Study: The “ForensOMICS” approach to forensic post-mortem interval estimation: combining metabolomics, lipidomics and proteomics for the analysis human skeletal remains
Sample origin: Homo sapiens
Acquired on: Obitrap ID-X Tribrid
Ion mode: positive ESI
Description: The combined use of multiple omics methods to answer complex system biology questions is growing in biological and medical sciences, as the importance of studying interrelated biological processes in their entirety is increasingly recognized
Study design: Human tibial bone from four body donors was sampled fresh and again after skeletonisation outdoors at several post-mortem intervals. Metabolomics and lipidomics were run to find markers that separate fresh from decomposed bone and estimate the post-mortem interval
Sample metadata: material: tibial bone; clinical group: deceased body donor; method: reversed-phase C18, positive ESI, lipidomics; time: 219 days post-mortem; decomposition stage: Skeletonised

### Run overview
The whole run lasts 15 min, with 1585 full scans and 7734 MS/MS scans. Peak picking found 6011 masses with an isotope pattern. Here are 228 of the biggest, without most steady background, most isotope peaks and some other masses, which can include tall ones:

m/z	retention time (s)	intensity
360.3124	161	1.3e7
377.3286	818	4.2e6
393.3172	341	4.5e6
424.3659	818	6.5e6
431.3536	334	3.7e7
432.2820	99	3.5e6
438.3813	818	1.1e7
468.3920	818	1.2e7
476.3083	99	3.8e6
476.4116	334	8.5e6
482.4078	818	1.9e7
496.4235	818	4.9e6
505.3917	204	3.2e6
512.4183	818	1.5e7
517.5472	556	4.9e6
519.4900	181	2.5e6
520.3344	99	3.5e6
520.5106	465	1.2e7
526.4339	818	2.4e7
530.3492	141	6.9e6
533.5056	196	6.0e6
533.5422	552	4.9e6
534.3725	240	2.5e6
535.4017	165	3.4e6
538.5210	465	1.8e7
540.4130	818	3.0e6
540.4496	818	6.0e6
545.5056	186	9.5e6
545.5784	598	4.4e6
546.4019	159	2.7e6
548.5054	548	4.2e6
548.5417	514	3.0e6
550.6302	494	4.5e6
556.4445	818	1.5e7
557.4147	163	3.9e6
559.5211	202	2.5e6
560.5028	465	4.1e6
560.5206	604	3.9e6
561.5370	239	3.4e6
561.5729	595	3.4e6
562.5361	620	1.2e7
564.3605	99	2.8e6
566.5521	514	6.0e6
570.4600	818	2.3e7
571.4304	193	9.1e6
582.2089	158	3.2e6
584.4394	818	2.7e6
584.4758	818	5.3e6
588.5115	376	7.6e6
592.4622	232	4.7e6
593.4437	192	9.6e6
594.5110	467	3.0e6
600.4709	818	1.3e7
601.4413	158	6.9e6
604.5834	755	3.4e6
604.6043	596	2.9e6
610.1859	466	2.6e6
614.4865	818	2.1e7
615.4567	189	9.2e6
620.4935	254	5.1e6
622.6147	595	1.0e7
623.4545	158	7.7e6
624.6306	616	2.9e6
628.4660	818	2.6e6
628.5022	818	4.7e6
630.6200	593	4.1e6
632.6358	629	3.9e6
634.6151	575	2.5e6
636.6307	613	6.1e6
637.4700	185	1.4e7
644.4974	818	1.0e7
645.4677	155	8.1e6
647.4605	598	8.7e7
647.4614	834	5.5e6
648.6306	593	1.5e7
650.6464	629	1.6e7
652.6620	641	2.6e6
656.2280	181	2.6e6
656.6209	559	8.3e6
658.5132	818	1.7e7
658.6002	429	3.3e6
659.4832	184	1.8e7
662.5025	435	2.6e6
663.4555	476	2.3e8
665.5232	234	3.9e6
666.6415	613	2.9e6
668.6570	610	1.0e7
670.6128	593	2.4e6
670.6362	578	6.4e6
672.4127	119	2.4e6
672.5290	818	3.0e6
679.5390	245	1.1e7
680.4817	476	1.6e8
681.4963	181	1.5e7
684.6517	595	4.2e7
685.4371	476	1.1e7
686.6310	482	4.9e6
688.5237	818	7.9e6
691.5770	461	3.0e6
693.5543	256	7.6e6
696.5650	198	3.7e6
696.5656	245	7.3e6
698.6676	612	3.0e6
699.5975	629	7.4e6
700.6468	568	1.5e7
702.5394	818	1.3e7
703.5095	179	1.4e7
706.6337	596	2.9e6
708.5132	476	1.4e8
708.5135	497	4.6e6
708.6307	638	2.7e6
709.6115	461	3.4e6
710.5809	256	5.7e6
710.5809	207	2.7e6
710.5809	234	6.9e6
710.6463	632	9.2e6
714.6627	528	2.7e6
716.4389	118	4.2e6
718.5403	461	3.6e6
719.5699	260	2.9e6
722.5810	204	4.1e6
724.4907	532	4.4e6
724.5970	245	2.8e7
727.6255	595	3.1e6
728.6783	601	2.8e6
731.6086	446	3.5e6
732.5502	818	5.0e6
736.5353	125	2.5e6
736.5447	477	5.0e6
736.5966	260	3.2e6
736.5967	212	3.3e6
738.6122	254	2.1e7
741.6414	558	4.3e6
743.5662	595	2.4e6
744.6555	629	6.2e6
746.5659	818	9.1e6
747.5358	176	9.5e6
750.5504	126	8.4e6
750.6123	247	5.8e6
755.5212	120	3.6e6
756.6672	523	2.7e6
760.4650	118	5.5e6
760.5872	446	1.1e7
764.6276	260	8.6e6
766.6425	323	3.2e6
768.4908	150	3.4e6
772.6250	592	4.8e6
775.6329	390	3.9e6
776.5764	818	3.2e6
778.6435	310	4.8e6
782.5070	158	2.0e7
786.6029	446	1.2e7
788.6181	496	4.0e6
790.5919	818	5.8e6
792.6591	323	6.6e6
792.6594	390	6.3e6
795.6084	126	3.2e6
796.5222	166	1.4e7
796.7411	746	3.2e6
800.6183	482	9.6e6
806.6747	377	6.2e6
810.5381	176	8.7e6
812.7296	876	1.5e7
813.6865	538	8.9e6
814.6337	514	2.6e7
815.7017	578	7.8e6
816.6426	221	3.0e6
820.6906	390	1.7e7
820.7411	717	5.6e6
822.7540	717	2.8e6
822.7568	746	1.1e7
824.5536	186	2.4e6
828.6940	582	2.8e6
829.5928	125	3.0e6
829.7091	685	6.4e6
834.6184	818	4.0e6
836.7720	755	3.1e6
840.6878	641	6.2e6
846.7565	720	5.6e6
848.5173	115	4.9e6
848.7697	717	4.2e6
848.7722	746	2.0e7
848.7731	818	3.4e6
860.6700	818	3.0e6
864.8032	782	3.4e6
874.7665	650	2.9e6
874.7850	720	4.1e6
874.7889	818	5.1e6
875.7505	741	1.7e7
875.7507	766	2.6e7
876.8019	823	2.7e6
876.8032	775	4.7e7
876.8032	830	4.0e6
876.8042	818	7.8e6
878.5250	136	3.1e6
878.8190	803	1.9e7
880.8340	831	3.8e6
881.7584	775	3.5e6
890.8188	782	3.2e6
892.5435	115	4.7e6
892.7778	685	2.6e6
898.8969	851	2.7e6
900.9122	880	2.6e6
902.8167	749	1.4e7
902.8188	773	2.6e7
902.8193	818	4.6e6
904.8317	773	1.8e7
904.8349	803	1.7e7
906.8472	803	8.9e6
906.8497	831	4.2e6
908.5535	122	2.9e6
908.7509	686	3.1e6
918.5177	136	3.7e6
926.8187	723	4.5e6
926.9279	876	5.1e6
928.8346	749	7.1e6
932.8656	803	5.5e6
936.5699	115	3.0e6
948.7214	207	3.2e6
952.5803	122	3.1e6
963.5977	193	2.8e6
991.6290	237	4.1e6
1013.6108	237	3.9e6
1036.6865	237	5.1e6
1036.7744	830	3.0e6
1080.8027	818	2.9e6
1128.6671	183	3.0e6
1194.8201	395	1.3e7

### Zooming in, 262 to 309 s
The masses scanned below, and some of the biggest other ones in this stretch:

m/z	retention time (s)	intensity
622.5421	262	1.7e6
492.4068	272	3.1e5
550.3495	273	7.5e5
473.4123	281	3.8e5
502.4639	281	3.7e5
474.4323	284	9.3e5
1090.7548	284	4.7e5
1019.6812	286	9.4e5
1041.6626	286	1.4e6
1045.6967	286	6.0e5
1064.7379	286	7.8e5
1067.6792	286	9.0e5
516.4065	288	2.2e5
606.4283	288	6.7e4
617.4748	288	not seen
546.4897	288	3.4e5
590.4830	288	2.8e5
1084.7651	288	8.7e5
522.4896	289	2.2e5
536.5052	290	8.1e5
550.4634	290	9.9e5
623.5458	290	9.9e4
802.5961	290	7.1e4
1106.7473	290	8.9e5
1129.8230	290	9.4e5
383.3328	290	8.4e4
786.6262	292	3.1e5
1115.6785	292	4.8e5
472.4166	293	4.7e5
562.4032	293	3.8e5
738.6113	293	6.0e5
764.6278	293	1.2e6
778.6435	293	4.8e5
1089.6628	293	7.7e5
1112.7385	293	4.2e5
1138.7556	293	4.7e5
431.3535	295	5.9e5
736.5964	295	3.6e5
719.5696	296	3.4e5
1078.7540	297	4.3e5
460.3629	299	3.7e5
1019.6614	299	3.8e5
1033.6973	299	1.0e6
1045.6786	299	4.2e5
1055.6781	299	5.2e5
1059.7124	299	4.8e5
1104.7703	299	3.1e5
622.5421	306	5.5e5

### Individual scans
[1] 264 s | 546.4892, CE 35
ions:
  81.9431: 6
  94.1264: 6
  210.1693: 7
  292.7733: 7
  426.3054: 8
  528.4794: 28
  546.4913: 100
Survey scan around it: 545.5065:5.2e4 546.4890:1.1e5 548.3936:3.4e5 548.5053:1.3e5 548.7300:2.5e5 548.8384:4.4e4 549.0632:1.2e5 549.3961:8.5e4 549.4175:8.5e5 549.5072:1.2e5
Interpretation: Tentative composition C35H64NO3+. This scan alone may not settle the call.

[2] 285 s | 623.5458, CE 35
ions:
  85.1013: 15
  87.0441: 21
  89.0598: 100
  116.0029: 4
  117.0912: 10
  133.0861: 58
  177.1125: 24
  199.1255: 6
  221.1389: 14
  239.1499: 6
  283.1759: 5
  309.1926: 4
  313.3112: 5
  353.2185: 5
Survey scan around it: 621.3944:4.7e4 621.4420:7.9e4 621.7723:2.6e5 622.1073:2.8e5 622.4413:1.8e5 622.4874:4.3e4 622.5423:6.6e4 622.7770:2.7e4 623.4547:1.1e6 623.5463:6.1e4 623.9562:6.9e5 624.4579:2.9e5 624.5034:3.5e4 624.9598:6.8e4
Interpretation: Small ions: 117.0912 C6H13O2+, 89.0598 C4H9O2+, 87.0441 C4H7O2+, 85.1013 C6H13+. No confident formula. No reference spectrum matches. The spectrum may be mixed.

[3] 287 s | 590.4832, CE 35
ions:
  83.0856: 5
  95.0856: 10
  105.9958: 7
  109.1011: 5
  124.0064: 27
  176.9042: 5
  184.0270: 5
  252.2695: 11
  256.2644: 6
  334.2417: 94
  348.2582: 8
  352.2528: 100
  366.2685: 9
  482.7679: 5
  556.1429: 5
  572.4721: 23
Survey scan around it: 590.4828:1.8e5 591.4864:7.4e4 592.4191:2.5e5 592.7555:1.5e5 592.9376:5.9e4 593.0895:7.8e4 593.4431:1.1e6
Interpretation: Ion C33H68NO5S+, likely [M+H]+ of C33H67NO5S; structure open. Likely class: Fatty Acyls.
Peak assignments: 83.0856 C6H11+; 95.0856 C7H11+; 105.9958 C2H4NO2S+; 109.1011 C8H13+; 124.0064 C2H6NO3S+; 184.0270 C4H10NO5S+; 252.2695 C17H34N+; 256.2644 C16H34NO+; 334.2417 C17H36NO3S+; 348.2582 C18H38NO3S+; 352.2528 C17H38NO4S+; 366.2685 C18H40NO4S+; 572.4721 C33H66NO4S+ (H2O lost)
Structure candidates for C33H67NO5S [M+H]+, most likely first: 13% 2-(hexadecanoylamino)-3-hydroxyheptadecane-1-sulfonic acid, CCCCCCCCCCCCCCCC(=O)NC(CS(=O)(=O)O)C(O)CCCCCCCCCCCCCC; 3% CC(C)CCCCCCCCCCCCC(=O)NC(CS(=O)(=O)O)C(O)CCCCCCCCCCCC(C)C (in silico); 84% other

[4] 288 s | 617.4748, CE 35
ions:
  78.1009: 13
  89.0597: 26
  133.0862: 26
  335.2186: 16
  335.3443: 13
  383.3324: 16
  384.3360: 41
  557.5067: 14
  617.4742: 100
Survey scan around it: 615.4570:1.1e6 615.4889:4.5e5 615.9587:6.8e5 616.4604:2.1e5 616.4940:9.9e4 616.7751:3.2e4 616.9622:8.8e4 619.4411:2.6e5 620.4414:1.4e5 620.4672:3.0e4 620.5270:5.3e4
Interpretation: Ion C36H66NaO6+, likely [M+Na]+ of C36H66O6; structure open. This scan alone may not settle the call.
Peak assignments: 335.2186 C18H32NaO4+; 617.4742 C36H66NaO6+ precursor

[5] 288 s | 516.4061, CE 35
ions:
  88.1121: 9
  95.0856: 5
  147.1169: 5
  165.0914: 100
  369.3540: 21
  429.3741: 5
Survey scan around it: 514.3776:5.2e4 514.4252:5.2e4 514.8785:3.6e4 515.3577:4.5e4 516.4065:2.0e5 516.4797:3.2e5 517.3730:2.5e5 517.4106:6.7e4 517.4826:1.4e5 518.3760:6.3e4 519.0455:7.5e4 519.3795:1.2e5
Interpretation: Tentative composition C32H54NO4+. The spectrum may be mixed.
Peak assignments: 88.1121 C5H14N+; 95.0856 C7H11+; 147.1169 C11H15+; 165.0914 C10H13O2+; 429.3741 C29H49O2+ (C3H5NO2 lost)

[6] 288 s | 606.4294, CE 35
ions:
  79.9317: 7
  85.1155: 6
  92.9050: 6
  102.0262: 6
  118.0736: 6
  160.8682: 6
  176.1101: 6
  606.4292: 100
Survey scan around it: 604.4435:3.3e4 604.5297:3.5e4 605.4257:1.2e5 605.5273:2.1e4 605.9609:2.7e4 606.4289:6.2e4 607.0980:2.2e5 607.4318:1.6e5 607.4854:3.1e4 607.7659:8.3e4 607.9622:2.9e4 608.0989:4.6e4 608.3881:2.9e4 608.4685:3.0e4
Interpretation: Tentative composition C30H62NaO10+. What was isolated is the M+1 isotope of that ion.

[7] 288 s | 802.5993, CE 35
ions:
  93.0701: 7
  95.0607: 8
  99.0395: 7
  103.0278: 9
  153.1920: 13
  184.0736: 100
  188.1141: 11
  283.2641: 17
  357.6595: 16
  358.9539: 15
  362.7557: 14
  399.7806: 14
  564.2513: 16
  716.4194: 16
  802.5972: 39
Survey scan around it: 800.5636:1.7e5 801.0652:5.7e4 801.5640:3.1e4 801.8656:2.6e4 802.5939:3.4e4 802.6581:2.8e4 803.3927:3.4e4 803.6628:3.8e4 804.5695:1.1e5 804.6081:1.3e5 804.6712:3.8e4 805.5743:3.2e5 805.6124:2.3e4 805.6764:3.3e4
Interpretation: Probably PC 36:2;O, C44H84NO9P, as [M+H]+. This scan alone may not settle the call.
Peak assignments: 93.0701 C7H9+; 184.0736 C5H15NO4P+; 283.2641 C18H35O2+; 802.5972 C44H85NO9P+ precursor

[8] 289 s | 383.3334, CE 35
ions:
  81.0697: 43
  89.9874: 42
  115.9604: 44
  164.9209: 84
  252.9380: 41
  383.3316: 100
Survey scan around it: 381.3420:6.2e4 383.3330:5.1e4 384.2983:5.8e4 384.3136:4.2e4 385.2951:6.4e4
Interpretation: Tentative composition C27H43O+. This scan alone may not settle the call. Much of the strong signal is not assigned to this ion.

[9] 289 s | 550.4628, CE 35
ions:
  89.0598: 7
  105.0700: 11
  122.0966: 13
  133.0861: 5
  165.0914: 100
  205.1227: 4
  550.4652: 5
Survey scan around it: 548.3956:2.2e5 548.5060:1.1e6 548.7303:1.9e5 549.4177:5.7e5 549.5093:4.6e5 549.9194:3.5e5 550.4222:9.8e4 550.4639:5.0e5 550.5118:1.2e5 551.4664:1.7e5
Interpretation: Tentative composition C37H60NO2+. The spectrum may be mixed.
Peak assignments: 105.0700 C8H9+; 122.0966 C8H12N+; 165.0914 C10H13O2+; 205.1227 C13H17O2+; 550.4652 C37H60NO2+ precursor

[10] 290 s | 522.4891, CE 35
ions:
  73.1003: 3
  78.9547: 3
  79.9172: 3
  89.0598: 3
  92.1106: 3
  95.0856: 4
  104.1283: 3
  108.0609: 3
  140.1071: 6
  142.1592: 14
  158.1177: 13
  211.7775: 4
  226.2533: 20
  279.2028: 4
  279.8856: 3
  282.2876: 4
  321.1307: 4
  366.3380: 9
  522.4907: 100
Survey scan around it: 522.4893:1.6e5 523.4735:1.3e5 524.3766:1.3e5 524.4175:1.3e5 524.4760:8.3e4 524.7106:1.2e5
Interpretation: Formula candidates: C33H64NO3+ 0.66. The first would be C33H63NO3 as [M+H]+. Assuming C33H64NO3+: peaks explained: 366.3380 C23H44NO2+, 226.2533 C15H32N+, 158.1177 C8H16NO2+, 142.1592 C9H20N+, 140.1071 C8H14NO+, 95.0856 C7H11+, 73.1003 C5H13+. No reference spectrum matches.

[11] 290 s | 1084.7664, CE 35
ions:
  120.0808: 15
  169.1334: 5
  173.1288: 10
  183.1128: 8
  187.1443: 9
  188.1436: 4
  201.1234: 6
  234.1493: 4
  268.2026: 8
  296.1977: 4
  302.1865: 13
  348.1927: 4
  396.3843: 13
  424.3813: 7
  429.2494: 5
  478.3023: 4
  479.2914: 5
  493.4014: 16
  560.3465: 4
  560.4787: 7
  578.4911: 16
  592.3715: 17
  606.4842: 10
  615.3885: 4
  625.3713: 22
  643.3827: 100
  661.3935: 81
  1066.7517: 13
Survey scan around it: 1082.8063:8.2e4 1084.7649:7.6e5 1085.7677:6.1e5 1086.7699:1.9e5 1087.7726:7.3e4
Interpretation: Precursor loses H2O to 1066.7517. Small ions: 173.1288 C8H17N2O2+, 120.0808 C8H10N+. No confident formula. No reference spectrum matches.

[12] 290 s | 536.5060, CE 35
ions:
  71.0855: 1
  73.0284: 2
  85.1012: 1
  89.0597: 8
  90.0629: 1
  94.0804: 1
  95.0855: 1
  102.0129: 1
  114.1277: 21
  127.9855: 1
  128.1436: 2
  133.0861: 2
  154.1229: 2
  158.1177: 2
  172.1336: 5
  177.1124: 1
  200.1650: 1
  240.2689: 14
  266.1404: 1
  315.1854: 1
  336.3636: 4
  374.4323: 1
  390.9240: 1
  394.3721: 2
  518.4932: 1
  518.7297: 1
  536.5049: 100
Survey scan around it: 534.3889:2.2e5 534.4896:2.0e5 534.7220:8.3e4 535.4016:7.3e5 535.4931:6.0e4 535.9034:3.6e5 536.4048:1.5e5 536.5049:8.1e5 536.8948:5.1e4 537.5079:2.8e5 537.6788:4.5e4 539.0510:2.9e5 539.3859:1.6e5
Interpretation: Tentative composition C34H66NO3+.
Peak assignments: 71.0855 C5H11+; 73.0284 C3H5O2+; 85.1012 C6H13+; 95.0855 C7H11+; 114.1277 C7H16N+; 128.1436 C8H18N+; 154.1229 C9H16NO+; 158.1177 C8H16NO2+; 172.1336 C9H18NO2+; 200.1650 C11H22NO2+; 240.2689 C16H34N+; 336.3636 C23H46N+; 518.4932 C34H64NO2+ (H2O lost); 536.5049 C34H66NO3+ precursor

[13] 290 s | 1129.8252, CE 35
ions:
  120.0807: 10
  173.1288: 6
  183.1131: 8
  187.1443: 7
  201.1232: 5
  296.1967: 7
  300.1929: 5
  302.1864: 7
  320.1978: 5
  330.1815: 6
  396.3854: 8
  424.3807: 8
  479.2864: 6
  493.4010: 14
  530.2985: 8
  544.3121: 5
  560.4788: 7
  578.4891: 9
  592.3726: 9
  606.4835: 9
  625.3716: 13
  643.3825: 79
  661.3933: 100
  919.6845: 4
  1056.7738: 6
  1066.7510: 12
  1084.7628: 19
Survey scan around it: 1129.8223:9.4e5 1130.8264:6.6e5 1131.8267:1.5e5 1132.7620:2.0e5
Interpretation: Small ions: 173.1288 C8H17N2O2+, 120.0807 C8H10N+. No confident formula. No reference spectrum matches.

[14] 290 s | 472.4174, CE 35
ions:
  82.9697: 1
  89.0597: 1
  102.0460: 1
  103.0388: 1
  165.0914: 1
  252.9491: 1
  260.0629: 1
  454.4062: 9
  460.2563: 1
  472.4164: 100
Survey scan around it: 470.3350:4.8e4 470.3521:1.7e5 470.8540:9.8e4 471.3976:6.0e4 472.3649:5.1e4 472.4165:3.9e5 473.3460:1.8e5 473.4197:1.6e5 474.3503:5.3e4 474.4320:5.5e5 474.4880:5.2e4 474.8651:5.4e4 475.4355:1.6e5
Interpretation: Tentative composition C31H54NO2+. This scan alone may not settle the call.
Peak assignments: 165.0914 C10H13O2+; 454.4062 C31H52NO+ (H2O lost); 472.4164 C31H54NO2+ precursor

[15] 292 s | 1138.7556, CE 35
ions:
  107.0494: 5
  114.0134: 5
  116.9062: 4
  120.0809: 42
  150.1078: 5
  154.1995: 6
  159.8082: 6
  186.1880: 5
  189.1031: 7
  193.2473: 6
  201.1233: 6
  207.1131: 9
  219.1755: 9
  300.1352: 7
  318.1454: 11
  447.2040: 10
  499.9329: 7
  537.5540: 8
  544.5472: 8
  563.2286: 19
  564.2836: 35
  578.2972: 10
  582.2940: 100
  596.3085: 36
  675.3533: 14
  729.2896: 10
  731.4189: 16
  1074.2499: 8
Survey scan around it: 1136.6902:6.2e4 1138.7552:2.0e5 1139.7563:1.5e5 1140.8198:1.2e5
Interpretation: Small ions: 120.0809 C8H10N+, 107.0494 C7H7O+. No confident formula. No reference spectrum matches.

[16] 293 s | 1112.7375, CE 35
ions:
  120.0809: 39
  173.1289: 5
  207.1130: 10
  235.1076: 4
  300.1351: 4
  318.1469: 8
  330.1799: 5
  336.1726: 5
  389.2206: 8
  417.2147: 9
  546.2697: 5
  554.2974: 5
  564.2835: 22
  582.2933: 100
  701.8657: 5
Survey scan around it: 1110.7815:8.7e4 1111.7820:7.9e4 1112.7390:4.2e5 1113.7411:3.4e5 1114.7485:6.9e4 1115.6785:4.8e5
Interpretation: Small ions: 173.1289 C8H17N2O2+, 120.0809 C8H10N+. No confident formula. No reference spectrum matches.

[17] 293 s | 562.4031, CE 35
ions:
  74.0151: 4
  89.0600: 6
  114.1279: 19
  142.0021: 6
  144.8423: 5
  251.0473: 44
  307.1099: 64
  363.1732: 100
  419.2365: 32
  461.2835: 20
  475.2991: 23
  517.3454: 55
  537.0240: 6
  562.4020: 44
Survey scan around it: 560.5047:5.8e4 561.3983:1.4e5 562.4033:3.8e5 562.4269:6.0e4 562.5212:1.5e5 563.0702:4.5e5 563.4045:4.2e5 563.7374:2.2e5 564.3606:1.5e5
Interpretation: Precursor loses C2H7N to 517.3454. Small ions: 114.1279 C7H16N+, 89.0600 C4H9O2+. No confident formula. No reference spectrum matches.

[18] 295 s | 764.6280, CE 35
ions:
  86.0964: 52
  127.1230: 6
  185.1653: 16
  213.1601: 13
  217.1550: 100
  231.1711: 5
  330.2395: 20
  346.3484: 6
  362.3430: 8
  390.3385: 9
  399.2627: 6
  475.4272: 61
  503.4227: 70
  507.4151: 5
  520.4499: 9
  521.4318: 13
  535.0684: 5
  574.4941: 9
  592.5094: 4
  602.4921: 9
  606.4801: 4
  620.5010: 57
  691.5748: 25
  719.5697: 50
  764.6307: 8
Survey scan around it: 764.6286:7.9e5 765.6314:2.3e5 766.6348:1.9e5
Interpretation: Precursor loses C2H7N to 719.5697. Small ions: 127.1230 C7H15N2+, 86.0964 C5H12N+. No confident formula. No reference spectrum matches.

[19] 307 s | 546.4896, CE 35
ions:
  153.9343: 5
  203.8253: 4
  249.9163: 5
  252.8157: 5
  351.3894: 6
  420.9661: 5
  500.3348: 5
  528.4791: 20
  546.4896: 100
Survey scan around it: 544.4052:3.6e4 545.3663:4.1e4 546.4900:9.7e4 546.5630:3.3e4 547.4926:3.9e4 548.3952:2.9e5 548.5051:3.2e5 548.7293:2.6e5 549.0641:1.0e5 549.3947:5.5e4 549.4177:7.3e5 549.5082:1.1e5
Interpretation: Tentative composition C35H64NO3+.

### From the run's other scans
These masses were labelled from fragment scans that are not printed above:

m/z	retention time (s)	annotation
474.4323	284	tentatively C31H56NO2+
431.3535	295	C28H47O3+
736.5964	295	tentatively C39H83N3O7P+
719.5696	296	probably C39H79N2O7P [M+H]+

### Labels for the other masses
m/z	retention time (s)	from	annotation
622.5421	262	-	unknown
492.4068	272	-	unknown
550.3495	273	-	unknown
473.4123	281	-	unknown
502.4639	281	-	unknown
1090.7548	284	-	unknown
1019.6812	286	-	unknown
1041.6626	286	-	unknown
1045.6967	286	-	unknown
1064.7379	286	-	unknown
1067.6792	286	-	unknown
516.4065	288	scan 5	tentatively C32H54NO4+ (the spectrum may be mixed)
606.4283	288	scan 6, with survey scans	probably an isotope peak of 605.4252
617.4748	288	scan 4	probably C36H66O6 [M+Na]+ (not in the survey scan, so doubtful)
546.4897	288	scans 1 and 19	tentatively C35H64NO3+
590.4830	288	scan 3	probably C33H67NO5S [M+H]+
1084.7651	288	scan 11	unknown
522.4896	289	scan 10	unknown
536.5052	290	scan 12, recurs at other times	tentatively C34H66NO3+ (perhaps background, or a peak's tail)
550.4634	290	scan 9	tentatively C37H60NO2+ (the spectrum may be mixed)
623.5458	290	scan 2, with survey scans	probably an isotope peak of 622.5419
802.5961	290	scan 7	likely PC 36:2;O, C44H84NO9P [M+H]+
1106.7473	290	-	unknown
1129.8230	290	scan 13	unknown
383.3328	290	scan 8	tentatively C27H43O+ (the spectrum may be mixed)
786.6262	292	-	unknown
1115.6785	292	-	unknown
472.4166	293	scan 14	tentatively C31H54NO2+
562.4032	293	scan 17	unknown
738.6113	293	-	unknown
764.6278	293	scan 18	unknown
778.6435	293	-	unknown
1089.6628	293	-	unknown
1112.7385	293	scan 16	unknown
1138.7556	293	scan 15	unknown
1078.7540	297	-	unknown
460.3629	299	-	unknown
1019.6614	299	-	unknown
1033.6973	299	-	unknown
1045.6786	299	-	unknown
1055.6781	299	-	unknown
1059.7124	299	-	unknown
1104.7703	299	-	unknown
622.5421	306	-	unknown